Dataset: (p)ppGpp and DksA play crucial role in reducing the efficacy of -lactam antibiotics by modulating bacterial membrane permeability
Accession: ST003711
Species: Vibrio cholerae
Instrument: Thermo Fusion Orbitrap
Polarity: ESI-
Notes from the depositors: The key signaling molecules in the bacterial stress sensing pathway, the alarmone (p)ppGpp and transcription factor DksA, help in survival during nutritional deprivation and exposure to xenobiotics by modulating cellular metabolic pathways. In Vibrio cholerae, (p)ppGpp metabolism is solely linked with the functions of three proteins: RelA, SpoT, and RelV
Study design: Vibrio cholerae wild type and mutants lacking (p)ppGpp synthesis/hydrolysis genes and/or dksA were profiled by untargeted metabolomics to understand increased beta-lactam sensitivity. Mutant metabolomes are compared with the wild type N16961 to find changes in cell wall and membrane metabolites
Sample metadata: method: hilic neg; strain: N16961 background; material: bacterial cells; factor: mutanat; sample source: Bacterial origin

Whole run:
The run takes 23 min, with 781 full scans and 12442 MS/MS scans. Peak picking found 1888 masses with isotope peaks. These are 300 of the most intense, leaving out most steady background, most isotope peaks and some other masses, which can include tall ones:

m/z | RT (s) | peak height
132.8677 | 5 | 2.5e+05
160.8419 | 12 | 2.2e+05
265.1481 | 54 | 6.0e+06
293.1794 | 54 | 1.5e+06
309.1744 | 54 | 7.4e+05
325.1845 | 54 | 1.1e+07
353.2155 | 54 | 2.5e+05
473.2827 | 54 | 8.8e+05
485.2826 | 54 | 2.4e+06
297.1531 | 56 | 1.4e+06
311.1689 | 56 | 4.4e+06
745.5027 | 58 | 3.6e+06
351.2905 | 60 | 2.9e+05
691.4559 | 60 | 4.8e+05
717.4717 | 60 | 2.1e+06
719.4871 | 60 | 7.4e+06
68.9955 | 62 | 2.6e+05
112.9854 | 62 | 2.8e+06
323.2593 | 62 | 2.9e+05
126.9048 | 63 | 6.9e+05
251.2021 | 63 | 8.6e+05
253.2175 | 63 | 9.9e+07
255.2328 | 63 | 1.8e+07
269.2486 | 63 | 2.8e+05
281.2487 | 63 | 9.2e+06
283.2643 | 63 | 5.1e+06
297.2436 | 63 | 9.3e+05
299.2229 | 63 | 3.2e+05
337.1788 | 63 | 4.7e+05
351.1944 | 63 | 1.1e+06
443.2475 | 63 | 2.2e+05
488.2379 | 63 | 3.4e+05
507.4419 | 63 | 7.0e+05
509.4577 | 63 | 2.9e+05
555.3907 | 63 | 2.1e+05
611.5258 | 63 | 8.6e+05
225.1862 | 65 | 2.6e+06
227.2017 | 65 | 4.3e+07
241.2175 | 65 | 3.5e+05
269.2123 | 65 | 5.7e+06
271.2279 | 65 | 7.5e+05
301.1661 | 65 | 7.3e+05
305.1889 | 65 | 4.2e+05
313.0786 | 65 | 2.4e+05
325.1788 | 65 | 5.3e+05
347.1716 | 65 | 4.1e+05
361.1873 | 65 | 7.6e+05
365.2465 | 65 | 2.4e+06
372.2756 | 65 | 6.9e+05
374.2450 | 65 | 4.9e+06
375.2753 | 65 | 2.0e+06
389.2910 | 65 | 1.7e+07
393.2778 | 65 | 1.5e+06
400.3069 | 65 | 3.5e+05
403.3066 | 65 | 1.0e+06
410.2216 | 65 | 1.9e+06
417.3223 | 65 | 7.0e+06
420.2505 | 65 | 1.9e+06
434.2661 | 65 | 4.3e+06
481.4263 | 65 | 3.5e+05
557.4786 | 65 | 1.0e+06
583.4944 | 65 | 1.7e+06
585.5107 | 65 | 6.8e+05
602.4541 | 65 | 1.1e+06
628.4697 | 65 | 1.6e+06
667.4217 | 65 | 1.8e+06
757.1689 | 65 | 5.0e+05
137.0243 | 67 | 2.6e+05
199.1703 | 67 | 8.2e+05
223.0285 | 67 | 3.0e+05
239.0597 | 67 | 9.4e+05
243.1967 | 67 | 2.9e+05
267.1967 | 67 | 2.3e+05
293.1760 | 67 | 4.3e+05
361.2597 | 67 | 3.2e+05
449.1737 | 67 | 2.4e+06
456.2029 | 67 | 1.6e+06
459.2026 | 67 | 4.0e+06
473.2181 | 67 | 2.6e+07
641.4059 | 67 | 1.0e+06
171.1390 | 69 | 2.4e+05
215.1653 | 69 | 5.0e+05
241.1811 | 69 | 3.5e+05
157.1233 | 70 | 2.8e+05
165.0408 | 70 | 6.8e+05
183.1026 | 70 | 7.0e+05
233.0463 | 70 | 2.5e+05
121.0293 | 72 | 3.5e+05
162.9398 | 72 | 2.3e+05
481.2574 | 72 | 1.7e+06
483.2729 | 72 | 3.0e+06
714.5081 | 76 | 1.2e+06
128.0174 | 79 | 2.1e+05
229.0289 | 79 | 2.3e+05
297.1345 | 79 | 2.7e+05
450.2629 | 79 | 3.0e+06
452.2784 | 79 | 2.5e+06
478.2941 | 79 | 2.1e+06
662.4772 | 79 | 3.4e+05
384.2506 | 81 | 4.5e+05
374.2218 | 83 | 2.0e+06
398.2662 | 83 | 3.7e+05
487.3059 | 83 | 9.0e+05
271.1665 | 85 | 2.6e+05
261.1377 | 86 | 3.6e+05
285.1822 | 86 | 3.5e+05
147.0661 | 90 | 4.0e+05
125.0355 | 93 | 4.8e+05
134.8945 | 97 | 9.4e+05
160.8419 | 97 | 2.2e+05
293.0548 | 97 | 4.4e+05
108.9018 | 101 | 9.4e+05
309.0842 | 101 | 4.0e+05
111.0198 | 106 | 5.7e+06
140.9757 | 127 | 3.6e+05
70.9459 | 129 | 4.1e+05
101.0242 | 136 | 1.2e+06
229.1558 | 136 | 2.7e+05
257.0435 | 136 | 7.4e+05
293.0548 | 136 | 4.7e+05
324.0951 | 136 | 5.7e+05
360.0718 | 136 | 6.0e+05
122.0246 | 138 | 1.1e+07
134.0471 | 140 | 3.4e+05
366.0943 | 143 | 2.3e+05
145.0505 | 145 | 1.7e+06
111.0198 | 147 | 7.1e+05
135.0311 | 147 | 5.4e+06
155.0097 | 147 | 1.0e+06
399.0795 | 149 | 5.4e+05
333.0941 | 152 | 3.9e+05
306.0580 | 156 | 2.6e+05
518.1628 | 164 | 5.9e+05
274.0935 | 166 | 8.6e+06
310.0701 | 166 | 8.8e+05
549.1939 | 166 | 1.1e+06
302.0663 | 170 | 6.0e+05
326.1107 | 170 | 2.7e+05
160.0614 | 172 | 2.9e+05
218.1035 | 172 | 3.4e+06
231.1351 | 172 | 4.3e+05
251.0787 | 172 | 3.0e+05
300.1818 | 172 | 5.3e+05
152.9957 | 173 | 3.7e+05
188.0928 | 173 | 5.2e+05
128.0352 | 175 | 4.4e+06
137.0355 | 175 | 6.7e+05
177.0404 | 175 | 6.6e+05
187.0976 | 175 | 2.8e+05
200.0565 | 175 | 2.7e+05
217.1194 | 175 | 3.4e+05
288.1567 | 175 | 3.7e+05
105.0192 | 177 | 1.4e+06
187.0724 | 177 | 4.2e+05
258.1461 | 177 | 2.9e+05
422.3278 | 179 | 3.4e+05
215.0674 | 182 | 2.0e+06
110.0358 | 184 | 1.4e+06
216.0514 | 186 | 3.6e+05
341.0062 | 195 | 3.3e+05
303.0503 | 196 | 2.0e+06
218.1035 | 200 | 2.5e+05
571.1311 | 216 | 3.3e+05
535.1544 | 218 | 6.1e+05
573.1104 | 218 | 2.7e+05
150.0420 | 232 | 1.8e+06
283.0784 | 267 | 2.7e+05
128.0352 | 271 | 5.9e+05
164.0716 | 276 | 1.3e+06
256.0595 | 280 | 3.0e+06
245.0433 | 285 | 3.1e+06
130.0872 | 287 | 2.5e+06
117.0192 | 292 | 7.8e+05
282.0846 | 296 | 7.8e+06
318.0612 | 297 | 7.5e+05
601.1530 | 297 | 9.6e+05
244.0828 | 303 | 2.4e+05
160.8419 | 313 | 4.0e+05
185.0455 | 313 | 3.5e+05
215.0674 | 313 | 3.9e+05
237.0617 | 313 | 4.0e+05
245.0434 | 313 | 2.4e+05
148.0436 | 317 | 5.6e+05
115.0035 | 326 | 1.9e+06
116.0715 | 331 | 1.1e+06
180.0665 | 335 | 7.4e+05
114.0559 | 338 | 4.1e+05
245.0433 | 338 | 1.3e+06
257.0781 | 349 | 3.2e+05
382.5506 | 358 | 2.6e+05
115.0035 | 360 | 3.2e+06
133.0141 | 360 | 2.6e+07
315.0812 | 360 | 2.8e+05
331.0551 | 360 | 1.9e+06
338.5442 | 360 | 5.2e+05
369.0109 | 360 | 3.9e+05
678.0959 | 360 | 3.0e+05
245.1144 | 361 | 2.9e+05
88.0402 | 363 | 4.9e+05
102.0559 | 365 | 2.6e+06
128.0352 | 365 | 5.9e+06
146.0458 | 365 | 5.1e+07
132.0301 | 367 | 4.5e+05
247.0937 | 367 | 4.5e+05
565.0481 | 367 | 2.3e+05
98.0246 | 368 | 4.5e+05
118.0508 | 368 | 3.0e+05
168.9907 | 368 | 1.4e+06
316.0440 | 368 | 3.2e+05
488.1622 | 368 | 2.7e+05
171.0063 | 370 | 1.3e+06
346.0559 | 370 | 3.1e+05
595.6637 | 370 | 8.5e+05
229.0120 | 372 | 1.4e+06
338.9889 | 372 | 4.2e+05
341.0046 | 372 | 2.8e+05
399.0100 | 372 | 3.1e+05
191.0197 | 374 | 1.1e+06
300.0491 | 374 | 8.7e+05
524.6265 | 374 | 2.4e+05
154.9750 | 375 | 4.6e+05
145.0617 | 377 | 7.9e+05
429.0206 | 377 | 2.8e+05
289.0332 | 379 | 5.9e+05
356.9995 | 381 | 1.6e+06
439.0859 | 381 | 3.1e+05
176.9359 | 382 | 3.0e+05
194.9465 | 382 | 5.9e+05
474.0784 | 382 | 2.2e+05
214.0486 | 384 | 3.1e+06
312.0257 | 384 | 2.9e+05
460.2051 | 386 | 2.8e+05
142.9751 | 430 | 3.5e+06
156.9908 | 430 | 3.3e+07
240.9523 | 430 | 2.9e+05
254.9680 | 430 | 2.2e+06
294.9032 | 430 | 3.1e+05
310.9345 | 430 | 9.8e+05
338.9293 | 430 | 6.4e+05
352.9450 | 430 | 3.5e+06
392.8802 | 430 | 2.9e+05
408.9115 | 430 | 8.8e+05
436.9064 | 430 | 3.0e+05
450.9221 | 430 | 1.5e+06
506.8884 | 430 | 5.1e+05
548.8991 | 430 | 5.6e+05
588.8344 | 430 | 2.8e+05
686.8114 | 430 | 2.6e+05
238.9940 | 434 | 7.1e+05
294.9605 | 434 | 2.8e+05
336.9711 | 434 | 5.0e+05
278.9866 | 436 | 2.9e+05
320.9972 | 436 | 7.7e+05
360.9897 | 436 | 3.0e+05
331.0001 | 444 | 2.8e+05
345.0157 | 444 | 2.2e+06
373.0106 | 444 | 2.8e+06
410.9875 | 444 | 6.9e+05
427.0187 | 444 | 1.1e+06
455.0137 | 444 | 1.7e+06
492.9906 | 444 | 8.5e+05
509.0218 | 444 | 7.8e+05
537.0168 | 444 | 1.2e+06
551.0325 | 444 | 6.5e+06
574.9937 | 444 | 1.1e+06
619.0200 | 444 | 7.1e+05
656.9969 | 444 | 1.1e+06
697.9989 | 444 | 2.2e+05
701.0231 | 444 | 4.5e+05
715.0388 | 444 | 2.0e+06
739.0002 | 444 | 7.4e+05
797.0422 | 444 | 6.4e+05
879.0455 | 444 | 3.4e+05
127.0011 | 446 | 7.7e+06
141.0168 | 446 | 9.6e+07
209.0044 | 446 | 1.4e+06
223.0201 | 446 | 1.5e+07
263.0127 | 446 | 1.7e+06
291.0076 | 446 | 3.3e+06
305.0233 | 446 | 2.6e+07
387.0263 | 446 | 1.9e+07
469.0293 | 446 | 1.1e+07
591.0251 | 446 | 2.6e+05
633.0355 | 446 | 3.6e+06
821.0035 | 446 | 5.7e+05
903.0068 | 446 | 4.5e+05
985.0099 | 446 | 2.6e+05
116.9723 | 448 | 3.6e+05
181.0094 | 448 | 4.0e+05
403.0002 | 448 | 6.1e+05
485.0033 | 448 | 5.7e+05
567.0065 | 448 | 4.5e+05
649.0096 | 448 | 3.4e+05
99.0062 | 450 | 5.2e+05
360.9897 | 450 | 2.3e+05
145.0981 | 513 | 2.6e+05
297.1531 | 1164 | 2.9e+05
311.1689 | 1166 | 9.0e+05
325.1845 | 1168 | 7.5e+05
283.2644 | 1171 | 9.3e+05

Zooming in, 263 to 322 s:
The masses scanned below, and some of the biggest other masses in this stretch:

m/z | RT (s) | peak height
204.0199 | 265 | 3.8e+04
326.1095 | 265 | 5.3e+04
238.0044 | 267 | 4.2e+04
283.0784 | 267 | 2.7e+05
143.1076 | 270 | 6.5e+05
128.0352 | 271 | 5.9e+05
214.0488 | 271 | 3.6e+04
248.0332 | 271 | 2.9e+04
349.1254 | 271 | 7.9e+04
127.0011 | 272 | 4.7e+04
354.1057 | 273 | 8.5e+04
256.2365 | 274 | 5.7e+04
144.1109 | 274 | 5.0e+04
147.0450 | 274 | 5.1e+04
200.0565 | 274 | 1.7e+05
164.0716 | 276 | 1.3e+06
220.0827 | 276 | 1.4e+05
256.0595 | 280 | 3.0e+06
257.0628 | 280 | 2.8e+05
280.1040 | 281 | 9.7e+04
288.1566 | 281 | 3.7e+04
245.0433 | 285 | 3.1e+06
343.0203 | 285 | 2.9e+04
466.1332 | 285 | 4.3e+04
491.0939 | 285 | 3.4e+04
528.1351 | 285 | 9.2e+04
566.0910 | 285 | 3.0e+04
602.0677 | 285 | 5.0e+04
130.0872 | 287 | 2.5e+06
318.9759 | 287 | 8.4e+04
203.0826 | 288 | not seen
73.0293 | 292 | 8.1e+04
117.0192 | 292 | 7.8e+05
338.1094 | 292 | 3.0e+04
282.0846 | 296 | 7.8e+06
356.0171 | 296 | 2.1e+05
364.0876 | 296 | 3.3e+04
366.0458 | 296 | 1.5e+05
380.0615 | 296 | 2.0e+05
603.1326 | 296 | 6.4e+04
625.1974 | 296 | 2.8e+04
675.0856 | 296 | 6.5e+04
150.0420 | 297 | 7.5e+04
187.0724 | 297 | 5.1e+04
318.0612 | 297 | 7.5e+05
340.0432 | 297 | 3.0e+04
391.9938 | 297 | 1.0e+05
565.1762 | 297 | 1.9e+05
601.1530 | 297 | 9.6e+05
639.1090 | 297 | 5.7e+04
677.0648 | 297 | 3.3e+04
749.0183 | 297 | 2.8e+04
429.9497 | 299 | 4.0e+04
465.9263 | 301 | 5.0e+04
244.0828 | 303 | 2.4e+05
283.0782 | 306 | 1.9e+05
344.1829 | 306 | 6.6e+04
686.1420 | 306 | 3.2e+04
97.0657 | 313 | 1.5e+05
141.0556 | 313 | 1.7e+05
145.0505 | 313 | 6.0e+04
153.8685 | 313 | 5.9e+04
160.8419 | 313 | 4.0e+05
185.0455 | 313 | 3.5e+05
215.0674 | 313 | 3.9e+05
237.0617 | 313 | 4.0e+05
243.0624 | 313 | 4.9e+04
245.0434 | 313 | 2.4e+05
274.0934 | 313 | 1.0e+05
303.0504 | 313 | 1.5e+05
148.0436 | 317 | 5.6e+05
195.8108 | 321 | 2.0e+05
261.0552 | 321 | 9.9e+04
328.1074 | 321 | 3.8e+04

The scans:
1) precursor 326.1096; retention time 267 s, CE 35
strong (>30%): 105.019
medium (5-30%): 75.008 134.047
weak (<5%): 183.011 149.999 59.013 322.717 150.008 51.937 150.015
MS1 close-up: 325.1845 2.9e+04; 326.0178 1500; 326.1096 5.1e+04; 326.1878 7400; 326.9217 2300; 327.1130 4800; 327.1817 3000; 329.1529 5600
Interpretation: Composition C11H20NO10-; not identified further. This ion alone may not settle the call.
Assigned peaks:
m/z 75.008 C2H3O3-
m/z 105.019 C3H5O4-

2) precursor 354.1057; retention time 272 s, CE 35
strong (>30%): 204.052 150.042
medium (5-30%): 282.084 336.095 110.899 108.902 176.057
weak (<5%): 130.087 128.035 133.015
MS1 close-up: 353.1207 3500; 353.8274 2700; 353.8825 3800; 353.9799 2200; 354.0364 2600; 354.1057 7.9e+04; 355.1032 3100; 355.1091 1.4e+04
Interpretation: Composition C13H16N5O7-; not identified further. Class: Purine nucleosides.
Assigned peaks:
m/z 150.042 C5H4N5O-
m/z 176.057 C7H6N5O-
m/z 204.052 C8H6N5O2-
m/z 282.084 C10H12N5O5-
m/z 336.095 C13H14N5O6-

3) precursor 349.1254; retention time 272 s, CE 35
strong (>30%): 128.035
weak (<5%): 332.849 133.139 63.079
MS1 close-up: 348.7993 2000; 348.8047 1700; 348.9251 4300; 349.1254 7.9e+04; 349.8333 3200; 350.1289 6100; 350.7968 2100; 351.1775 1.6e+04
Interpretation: Best ion formula, uncertain: C13H21N2O9-.
Assigned peaks:
m/z 128.035 C5H6NO3-

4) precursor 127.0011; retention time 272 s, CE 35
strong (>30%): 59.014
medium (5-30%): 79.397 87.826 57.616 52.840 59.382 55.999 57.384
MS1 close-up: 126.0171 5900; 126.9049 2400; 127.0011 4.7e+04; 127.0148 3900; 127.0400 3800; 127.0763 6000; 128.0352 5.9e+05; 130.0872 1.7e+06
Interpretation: Best ion formula, uncertain: C3H4NaO4-. This ion alone may not settle the call.
Assigned peaks:
m/z 59.014 C2H3O2-

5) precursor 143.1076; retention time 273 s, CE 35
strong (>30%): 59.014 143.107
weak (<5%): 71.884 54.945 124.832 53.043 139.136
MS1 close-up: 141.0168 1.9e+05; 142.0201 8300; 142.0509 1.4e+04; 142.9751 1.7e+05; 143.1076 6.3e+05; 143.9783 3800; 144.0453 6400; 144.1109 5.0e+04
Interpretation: Likely formula C8H16O2 ([M-H]-, ion C8H15O2-).
Ranked candidates for C8H16O2 [M-H]-:
Hexyl acetate, CCCCCCOC(C)=O (19%)
other (81%)
Assigned peaks:
m/z 59.014 C2H3O2-
m/z 143.107 precursor

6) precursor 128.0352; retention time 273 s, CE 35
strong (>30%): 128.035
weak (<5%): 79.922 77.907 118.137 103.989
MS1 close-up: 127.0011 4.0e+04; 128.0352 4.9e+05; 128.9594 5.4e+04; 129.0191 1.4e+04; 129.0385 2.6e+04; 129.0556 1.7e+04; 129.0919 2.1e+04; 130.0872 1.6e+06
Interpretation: Best ion formula, uncertain: C5H6NO3-. May be an in-source fragment.

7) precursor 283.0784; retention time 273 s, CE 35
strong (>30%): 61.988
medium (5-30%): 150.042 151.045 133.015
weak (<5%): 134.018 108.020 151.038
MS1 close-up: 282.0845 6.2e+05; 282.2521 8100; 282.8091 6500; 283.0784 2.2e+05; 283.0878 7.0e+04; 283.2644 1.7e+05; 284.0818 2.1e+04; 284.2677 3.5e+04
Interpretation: Tentative formulas, best first: C8H15N2O9- 0.63. The spectrum may be mixed.

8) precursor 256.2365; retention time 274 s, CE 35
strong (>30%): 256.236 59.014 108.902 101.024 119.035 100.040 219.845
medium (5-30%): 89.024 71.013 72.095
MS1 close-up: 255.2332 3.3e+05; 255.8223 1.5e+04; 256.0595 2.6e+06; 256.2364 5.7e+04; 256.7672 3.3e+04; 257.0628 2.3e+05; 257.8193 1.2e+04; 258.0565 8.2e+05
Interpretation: Composition C16H31O2-; not identified further. What was isolated is the M+1 isotope of that ion. The spectrum may be mixed.

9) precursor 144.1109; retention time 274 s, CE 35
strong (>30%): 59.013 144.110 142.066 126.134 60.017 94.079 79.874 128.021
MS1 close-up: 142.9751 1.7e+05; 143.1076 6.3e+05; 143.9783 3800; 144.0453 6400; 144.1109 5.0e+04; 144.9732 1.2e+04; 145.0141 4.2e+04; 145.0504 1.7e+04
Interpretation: Composition C8H15O2-; not identified further. What was isolated is the M+1 isotope of that ion.

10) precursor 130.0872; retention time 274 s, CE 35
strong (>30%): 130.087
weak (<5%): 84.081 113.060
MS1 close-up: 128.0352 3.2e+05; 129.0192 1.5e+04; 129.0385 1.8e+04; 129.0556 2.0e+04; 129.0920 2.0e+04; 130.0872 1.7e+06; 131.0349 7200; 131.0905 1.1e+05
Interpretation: Composition C6H12NO2-; not identified further.
Assigned peaks:
m/z 84.081 C5H10N-
m/z 113.060 C6H9O2-
m/z 130.087 precursor

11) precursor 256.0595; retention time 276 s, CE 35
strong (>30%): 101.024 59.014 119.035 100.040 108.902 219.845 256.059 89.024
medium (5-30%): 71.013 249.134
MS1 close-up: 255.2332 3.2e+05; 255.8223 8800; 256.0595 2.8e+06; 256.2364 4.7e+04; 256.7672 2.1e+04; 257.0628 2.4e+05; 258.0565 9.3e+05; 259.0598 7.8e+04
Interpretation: Likely formula C8H15NO6 ([M+Cl]-, ion C8H15ClNO6-). Class: Organooxygen compounds.
Assigned peaks:
m/z 59.014 C2H3O2-
m/z 71.013 C3H3O2-
m/z 89.024 C3H5O3-
m/z 100.040 C4H6NO2-
m/z 101.024 C4H5O3-
m/z 119.035 C4H7O4-
m/z 256.059 precursor

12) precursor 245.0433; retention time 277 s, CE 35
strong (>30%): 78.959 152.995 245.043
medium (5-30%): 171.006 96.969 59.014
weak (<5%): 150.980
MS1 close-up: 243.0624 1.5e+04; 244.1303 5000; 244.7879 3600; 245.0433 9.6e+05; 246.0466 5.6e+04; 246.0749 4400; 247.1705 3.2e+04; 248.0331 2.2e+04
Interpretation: Composition C6H14O8P-; not identified further.
Assigned peaks:
m/z 59.014 C2H3O2-
m/z 78.959 O3P-
m/z 96.969 H2O4P-
m/z 152.995 C3H6O5P-
m/z 171.006 C3H8O6P-
m/z 245.043 precursor

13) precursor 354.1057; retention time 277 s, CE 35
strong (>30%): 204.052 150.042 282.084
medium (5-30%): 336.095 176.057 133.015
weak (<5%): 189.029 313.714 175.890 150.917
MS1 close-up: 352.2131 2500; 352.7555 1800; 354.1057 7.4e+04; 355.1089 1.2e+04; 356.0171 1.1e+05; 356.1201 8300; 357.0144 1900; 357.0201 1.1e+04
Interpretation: Likely formula C13H17N5O7 ([M-H]-, ion C13H16N5O7-). Class: Purine nucleosides.
Ranked candidates for C13H17N5O7 [M-H]-:
CC1(O)Nc2nc3c(ncn3C3OC(CO)C(O)C3O)c(=O)n2C1O (12%)
CC(=O)C(O)Nc1nc2c(ncn2C2OC(CO)C(O)C2O)c(=O)[nH]1 (in silico) (6%)
CC1(O)C(O)Nc2nc3c(ncn3C3OC(CO)C(O)C3O)c(=O)n21 (3%)
other (79%)
Assigned peaks:
m/z 150.042 C5H4N5O-
m/z 176.057 C7H6N5O-
m/z 204.052 C8H6N5O2-
m/z 282.084 C10H12N5O5-
m/z 336.095 C13H14N5O6-

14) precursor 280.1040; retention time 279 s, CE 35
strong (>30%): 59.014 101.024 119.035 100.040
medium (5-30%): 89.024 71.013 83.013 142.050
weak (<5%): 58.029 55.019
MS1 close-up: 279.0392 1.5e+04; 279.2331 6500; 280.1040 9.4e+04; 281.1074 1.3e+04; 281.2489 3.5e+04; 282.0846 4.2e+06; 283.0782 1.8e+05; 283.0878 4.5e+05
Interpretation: Composition C10H18NO8-; not identified further.
Assigned peaks:
m/z 58.029 C2H4NO-
m/z 59.014 C2H3O2-
m/z 71.013 C3H3O2-
m/z 83.013 C4H3O2-
m/z 89.024 C3H5O3-
m/z 100.040 C4H6NO2-
m/z 101.024 C4H5O3-
m/z 119.035 C4H7O4-
m/z 142.050 C6H8NO3-

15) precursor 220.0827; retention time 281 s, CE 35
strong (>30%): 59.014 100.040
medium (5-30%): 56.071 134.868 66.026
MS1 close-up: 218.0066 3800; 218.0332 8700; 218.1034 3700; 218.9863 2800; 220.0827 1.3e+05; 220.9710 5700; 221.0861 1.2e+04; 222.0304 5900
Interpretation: Elutes with scan 11, and the two masses fit one molecule, C8H15NO6, as [M+Cl]- there and [M-H]- here. So this ion is probably C8H14NO6-.
Ranked candidates for C8H15NO6 [M-H]-:
N-acetylglucosamine, CC(=O)NC1C(O)OC(CO)C(O)C1O (26%)
N-Acetyl-D-Mannosamine, CC(=O)NC(C=O)C(O)C(O)C(O)CO (8%)
other (66%)
Assigned peaks:
m/z 59.014 C2H3O2-
m/z 100.040 C4H6NO2-

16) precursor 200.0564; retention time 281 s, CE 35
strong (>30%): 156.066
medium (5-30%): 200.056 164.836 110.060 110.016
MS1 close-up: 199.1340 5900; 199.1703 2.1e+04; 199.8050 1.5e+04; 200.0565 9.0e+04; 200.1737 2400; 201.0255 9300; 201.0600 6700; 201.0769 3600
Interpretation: Composition C8H10NO5-; not identified further. Class: Carboxylic acids and derivatives.
Ranked candidates for C8H11NO5 [M-H]-:
1-(2-carboxyacetyl)pyrrolidine-2-carboxylic acid, O=C(O)CC(=O)N1CCCC1C(=O)O (6%)
5-hydroxy-2-azabicyclo[2.2.1]heptane-2,3-dicarboxylic acid, O=C(O)C1C2CC(CC2O)N1C(=O)O (4%)
1-(1-carboxyethyl)-5-oxopyrrolidine-2-carboxylic acid, CC(C(=O)O)N1C(=O)CCC1C(=O)O (3%)
other (87%)
Assigned peaks:
m/z 110.060 C6H8NO-
m/z 156.066 C7H10NO3-
m/z 200.056 precursor

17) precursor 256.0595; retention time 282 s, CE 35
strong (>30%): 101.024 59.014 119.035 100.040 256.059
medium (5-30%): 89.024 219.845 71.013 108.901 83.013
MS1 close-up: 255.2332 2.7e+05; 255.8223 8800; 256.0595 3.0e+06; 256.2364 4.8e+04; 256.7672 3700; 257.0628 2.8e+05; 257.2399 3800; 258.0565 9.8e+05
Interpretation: Elutes with scan 14, and the two masses fit one molecule, C8H15NO6, as [M+CH3COO]- there and [M+Cl]- here. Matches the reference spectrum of N-acetylglucosamine. Formula C8H15NO6, ion [M+Cl]-, structure CC(O)=NC1C(O)OC(CO)C(O)C1O. The spectrum does not separate it from N-Acetyl-D-Mannosamine (CC(=O)NC(C=O)C(O)C(O)C(O)CO).
Assigned peaks:
m/z 59.014 C2H3O2-
m/z 71.013 C3H3O2-
m/z 83.013 C4H3O2-
m/z 89.024 C3H5O3-
m/z 100.040 C4H6NO2-
m/z 101.024 C4H5O3-
m/z 119.035 C4H7O4-
m/z 256.059 precursor

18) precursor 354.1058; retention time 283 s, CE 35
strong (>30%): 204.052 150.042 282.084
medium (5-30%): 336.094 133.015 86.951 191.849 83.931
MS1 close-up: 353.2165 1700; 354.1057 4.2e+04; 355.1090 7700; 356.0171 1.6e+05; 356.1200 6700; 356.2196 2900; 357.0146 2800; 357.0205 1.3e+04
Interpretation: Likely formula C13H17N5O7 ([M-H]-, ion C13H16N5O7-). Class: Purine nucleosides.
Ranked candidates for C13H17N5O7 [M-H]-:
CC1(O)Nc2nc3c(ncn3C3OC(CO)C(O)C3O)c(=O)n2C1O (12%)
CC(=O)C(O)Nc1nc2c(ncn2C2OC(CO)C(O)C2O)c(=O)[nH]1 (in silico) (6%)
CC1(O)C(O)Nc2nc3c(ncn3C3OC(CO)C(O)C3O)c(=O)n21 (3%)
other (79%)
Assigned peaks:
m/z 150.042 C5H4N5O-
m/z 204.052 C8H6N5O2-
m/z 282.084 C10H12N5O5-
m/z 336.094 C13H14N5O6-

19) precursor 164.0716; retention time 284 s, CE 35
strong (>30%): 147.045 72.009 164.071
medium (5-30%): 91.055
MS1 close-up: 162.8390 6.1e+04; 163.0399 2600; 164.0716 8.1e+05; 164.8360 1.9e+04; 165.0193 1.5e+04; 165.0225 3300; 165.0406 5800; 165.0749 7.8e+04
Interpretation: Phenylalanine, NC(Cc1ccccc1)C(=O)O; C9H11NO2, [M-H]-. No standard was run. Class: Carboxylic acids and derivatives.
Ranked candidates for C9H11NO2 [M-H]-:
Phenylalanine, NC(Cc1ccccc1)C(=O)O (97%)
other (3%)
Assigned peaks:
m/z 72.009 C2H2NO2-
m/z 91.055 C7H7- (*Cc1ccccc1)
m/z 147.045 C9H7O2-
m/z 164.071 precursor

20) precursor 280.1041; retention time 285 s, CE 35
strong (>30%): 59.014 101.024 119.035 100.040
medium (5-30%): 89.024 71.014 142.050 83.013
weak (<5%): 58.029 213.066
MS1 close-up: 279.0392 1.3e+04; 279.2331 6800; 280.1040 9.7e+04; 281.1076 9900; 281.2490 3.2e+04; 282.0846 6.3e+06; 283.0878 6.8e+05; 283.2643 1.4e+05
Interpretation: Composition C10H18NO8-; not identified further.
Assigned peaks:
m/z 59.014 C2H3O2-
m/z 71.014 C3H3O2-
m/z 83.013 C4H3O2-
m/z 89.024 C3H5O3-
m/z 100.040 C4H6NO2-
m/z 101.024 C4H5O3-
m/z 119.035 C4H7O4-
m/z 142.050 C6H8NO3-

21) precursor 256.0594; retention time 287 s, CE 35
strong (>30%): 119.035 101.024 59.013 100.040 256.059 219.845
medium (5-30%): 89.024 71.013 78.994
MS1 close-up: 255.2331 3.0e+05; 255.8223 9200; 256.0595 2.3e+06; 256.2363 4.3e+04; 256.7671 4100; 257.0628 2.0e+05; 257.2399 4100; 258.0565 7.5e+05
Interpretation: Appears at about the same time as scan 14, and together they fit one molecule, C8H15NO6, as [M+CH3COO]- there and [M+Cl]- here. So this ion is probably C8H15ClNO6-.
Assigned peaks:
m/z 59.013 C2H3O2-
m/z 71.013 C3H3O2-
m/z 89.024 C3H5O3-
m/z 100.040 C4H6NO2-
m/z 101.024 C4H5O3-
m/z 119.035 C4H7O4-
m/z 256.059 precursor

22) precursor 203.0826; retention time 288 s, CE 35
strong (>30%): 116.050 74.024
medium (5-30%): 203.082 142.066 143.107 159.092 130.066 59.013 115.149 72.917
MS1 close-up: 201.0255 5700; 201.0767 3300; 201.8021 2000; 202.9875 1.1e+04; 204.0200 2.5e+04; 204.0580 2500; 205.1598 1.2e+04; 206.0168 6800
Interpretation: Level 2: Tryptophan | C11H12N2O2 | [M-H]- | NC(Cc1c[nH]c2ccccc12)C(=O)O Regioisomers cannot be ruled out by MS2. Class: Organoheterocyclic compounds > Indoles and derivatives.
Assigned peaks:
m/z 74.024 C2H4NO2- glycinate
m/z 116.050 C8H6N- (*c1c[nH]c2ccccc12)
m/z 130.066 C9H8N- (*Cc1c[nH]c2ccccc12)
m/z 142.066 C10H8N-
m/z 159.092 C10H11N2-
m/z 203.082 precursor

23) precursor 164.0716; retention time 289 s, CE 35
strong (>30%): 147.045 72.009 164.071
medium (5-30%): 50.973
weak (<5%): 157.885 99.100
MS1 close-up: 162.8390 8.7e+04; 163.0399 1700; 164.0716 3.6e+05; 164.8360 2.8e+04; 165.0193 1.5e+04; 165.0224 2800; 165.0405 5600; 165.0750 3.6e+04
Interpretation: Likely formula C9H11NO2 ([M-H]-, ion C9H10NO2-).
Ranked candidates for C9H11NO2 [M-H]-:
Phenylalanine, NC(Cc1ccccc1)C(=O)O (10%)
other (90%)
Assigned peaks:
m/z 72.009 C2H2NO2-
m/z 147.045 C9H7O2-
m/z 164.071 precursor

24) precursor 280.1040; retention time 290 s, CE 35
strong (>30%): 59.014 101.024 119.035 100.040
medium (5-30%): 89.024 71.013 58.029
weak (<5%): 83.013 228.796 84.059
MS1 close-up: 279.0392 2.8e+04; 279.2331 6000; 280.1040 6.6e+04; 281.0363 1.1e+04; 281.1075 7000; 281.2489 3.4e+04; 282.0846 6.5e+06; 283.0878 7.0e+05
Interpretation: Composition C10H18NO8-; not identified further.
Assigned peaks:
m/z 58.029 C2H4NO-
m/z 59.014 C2H3O2-
m/z 71.013 C3H3O2-
m/z 89.024 C3H5O3-
m/z 100.040 C4H6NO2-
m/z 101.024 C4H5O3-
m/z 119.035 C4H7O4-

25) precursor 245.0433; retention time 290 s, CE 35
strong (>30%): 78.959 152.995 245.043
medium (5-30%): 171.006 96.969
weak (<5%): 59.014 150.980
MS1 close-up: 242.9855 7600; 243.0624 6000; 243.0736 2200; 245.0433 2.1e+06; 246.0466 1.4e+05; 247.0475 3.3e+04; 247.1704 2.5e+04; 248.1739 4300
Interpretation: Composition C6H14O8P-; not identified further.
Assigned peaks:
m/z 78.959 O3P-
m/z 96.969 H2O4P-
m/z 152.995 C3H6O5P-
m/z 171.006 C3H8O6P-
m/z 245.043 precursor

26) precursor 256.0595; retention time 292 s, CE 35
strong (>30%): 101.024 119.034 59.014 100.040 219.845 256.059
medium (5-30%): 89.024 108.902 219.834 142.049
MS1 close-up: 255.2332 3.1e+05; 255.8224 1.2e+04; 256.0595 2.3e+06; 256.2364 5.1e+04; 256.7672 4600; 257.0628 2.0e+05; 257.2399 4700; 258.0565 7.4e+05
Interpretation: This mass peaks at the same time as that of scan 14, and the two masses fit one molecule, C8H15NO6, as [M+CH3COO]- there and [M+Cl]- here. That would make the ion C8H15ClNO6-.
Assigned peaks:
m/z 59.014 C2H3O2-
m/z 89.024 C3H5O3-
m/z 100.040 C4H6NO2-
m/z 101.024 C4H5O3-
m/z 119.034 C4H7O4-
m/z 256.059 precursor

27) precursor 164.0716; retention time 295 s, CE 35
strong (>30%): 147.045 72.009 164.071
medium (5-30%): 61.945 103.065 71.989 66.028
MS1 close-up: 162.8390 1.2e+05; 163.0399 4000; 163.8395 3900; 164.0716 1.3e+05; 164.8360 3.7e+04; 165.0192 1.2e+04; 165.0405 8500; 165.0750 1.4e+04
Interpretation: Likely formula C9H11NO2 ([M-H]-, ion C9H10NO2-).
Ranked candidates for C9H11NO2 [M-H]-:
Phenylalanine, NC(Cc1ccccc1)C(=O)O (45%)
other (55%)
Assigned peaks:
m/z 72.009 C2H2NO2-
m/z 147.045 C9H7O2-
m/z 164.071 precursor

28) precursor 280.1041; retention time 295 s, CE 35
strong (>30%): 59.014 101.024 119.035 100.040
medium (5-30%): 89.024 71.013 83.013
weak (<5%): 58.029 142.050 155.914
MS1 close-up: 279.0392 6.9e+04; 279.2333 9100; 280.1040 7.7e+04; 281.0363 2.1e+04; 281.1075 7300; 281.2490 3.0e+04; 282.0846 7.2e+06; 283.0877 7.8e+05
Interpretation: Composition C10H18NO8-; not identified further.
Assigned peaks:
m/z 58.029 C2H4NO-
m/z 59.014 C2H3O2-
m/z 71.013 C3H3O2-
m/z 83.013 C4H3O2-
m/z 89.024 C3H5O3-
m/z 100.040 C4H6NO2-
m/z 101.024 C4H5O3-
m/z 119.035 C4H7O4-
m/z 142.050 C6H8NO3-

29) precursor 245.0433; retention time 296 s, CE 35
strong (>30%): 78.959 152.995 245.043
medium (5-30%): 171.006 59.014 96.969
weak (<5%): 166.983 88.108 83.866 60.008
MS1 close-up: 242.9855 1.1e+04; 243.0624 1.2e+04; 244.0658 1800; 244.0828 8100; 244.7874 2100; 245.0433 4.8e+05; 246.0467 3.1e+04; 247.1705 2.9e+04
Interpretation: Composition C6H14O8P-; not identified further.
Assigned peaks:
m/z 59.014 C2H3O2-
m/z 78.959 O3P-
m/z 96.969 H2O4P-
m/z 152.995 C3H6O5P-
m/z 171.006 C3H8O6P-
m/z 245.043 precursor

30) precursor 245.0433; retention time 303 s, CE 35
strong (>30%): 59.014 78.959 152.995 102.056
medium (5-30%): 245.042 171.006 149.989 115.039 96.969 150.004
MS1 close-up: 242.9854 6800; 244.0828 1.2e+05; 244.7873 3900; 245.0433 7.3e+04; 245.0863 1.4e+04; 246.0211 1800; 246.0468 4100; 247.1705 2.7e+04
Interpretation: Composition C6H14O8P-; not identified further.
Assigned peaks:
m/z 59.014 C2H3O2-
m/z 78.959 O3P-
m/z 96.969 H2O4P-
m/z 115.039 C5H7O3-
m/z 152.995 C3H6O5P-
m/z 171.006 C3H8O6P-
m/z 245.042 precursor

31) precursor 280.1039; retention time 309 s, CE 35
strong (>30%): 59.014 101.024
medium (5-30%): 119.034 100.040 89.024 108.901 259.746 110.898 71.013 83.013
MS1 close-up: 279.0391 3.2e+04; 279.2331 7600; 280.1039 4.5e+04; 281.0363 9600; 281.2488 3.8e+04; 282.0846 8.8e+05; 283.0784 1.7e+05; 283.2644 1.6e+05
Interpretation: Composition C10H18NO8-; not identified further.
Assigned peaks:
m/z 59.014 C2H3O2-
m/z 71.013 C3H3O2-
m/z 83.013 C4H3O2-
m/z 89.024 C3H5O3-
m/z 100.040 C4H6NO2-
m/z 101.024 C4H5O3-
m/z 119.034 C4H7O4-

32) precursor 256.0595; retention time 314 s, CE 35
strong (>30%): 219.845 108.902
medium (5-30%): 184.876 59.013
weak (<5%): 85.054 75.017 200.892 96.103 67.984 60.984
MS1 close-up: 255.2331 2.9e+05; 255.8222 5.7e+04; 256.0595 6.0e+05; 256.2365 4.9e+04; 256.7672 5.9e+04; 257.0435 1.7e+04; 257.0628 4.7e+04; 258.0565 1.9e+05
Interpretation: This mass peaks at the same time as that of scan 14, and together they fit one molecule, C8H15NO6, as [M+CH3COO]- there and [M+Cl]- here. Without that clue: Likely inorganic or metal-containing ion.

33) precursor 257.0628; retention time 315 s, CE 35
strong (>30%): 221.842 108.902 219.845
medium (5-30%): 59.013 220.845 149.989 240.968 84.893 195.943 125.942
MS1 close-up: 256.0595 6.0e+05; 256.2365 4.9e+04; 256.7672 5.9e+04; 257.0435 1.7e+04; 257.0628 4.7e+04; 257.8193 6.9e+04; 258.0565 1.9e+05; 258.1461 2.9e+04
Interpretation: Likely inorganic or metal-containing ion. The spectrum may be mixed.

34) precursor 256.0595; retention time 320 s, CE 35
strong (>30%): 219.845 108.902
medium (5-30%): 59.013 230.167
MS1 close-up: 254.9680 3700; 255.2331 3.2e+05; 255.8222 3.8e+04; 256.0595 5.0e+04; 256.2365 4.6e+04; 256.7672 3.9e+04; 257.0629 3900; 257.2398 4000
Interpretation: This mass peaks at the same time as that of scan 14, and the two masses fit one molecule, C8H15NO6, as [M+CH3COO]- there and [M+Cl]- here. From this scan alone: Likely inorganic or metal-containing ion. The spectrum may be mixed.

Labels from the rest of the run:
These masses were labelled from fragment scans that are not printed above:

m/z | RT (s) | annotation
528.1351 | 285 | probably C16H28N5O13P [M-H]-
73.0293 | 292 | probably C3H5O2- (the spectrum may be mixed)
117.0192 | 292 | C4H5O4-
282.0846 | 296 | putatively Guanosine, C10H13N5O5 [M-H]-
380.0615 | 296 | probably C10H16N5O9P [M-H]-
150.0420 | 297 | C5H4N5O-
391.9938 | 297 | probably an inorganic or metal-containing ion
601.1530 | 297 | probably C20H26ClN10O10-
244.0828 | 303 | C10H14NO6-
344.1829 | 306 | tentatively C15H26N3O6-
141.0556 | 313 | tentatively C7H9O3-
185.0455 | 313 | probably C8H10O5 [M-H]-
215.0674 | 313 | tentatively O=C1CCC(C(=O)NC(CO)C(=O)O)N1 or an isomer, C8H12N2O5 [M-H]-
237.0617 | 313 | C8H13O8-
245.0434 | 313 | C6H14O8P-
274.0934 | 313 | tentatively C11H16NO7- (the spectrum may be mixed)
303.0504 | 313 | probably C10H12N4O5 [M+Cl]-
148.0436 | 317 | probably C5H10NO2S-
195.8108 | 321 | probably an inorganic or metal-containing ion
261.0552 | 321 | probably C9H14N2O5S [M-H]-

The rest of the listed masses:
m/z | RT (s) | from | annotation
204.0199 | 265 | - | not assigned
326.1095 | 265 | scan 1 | probably C11H20NO10-
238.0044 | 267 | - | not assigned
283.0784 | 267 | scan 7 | not assigned
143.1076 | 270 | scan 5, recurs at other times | probably C8H16O2 [M-H]- (perhaps background, or a peak's tail)
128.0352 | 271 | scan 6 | tentatively C5H6NO3-
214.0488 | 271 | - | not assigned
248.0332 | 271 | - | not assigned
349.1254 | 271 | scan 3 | tentatively C13H21N2O9-
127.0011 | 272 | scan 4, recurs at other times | tentatively C3H4NaO4- (perhaps background, or a peak's tail)
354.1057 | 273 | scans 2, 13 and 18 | probably C13H17N5O7 [M-H]-
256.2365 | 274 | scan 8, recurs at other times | perhaps an isotope peak of C16H31O2- (perhaps background, or a peak's tail)
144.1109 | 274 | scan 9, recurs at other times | perhaps an isotope peak of C8H15O2- (perhaps background, or a peak's tail)
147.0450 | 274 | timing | probably an in-source fragment of the molecule that gives 164.0716 (Phenylalanine)
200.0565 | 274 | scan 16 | C8H10NO5-
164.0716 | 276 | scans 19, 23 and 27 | Phenylalanine, C9H11NO2 [M-H]-
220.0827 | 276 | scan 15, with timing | probably [M-H]- of the molecule that gives 256.0595 (putatively N-acetylglucosamine or an isomer)
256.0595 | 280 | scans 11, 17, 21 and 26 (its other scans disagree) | putatively N-acetylglucosamine or an isomer, C8H15NO6 [M+Cl]-
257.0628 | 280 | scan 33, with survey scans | probably an isotope peak of 256.0595
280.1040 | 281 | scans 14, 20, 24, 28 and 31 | C10H18NO8-
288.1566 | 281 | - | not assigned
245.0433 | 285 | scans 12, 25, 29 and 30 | C6H14O8P-
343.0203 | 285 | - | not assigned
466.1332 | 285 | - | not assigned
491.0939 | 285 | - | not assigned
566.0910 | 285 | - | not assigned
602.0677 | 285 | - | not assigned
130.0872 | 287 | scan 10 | C6H12NO2-
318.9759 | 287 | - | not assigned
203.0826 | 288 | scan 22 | putatively Tryptophan, C11H12N2O2 [M-H]- (not in the survey scan, so doubtful)
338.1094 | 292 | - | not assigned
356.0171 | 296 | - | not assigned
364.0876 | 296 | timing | probably [M-H+CH3COONa]- of the molecule that gives 282.0846 (putatively Guanosine)
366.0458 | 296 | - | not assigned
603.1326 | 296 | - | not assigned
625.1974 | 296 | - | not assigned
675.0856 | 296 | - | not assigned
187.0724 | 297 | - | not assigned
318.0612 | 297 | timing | probably [M+Cl]- of the molecule that gives 282.0846 (putatively Guanosine)
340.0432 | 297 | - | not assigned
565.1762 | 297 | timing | probably [2M-H]- of the molecule that gives 282.0846 (putatively Guanosine)
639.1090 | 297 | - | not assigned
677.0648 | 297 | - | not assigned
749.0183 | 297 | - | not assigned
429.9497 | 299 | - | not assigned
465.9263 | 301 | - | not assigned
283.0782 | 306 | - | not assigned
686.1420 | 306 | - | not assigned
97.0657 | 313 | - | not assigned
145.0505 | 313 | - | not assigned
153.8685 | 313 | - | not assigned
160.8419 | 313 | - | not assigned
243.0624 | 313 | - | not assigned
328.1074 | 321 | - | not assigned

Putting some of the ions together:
- At 276 s, 2 masses probably come from one molecule, Phenylalanine (C9H11NO2): 164.0716 [M-H]- and 147.0450 fragment.
- At 280 s, 2 masses probably come from one molecule, putatively N-acetylglucosamine or an isomer (C8H15NO6): 256.0595 [M+Cl]- and 220.0827 [M-H]-.
- At 296 s, 4 masses probably come from one molecule, putatively Guanosine (C10H13N5O5): 282.0846 [M-H]-, 318.0612 [M+Cl]-, 364.0876 [M-H+CH3COONa]- and 565.1762 [2M-H]-.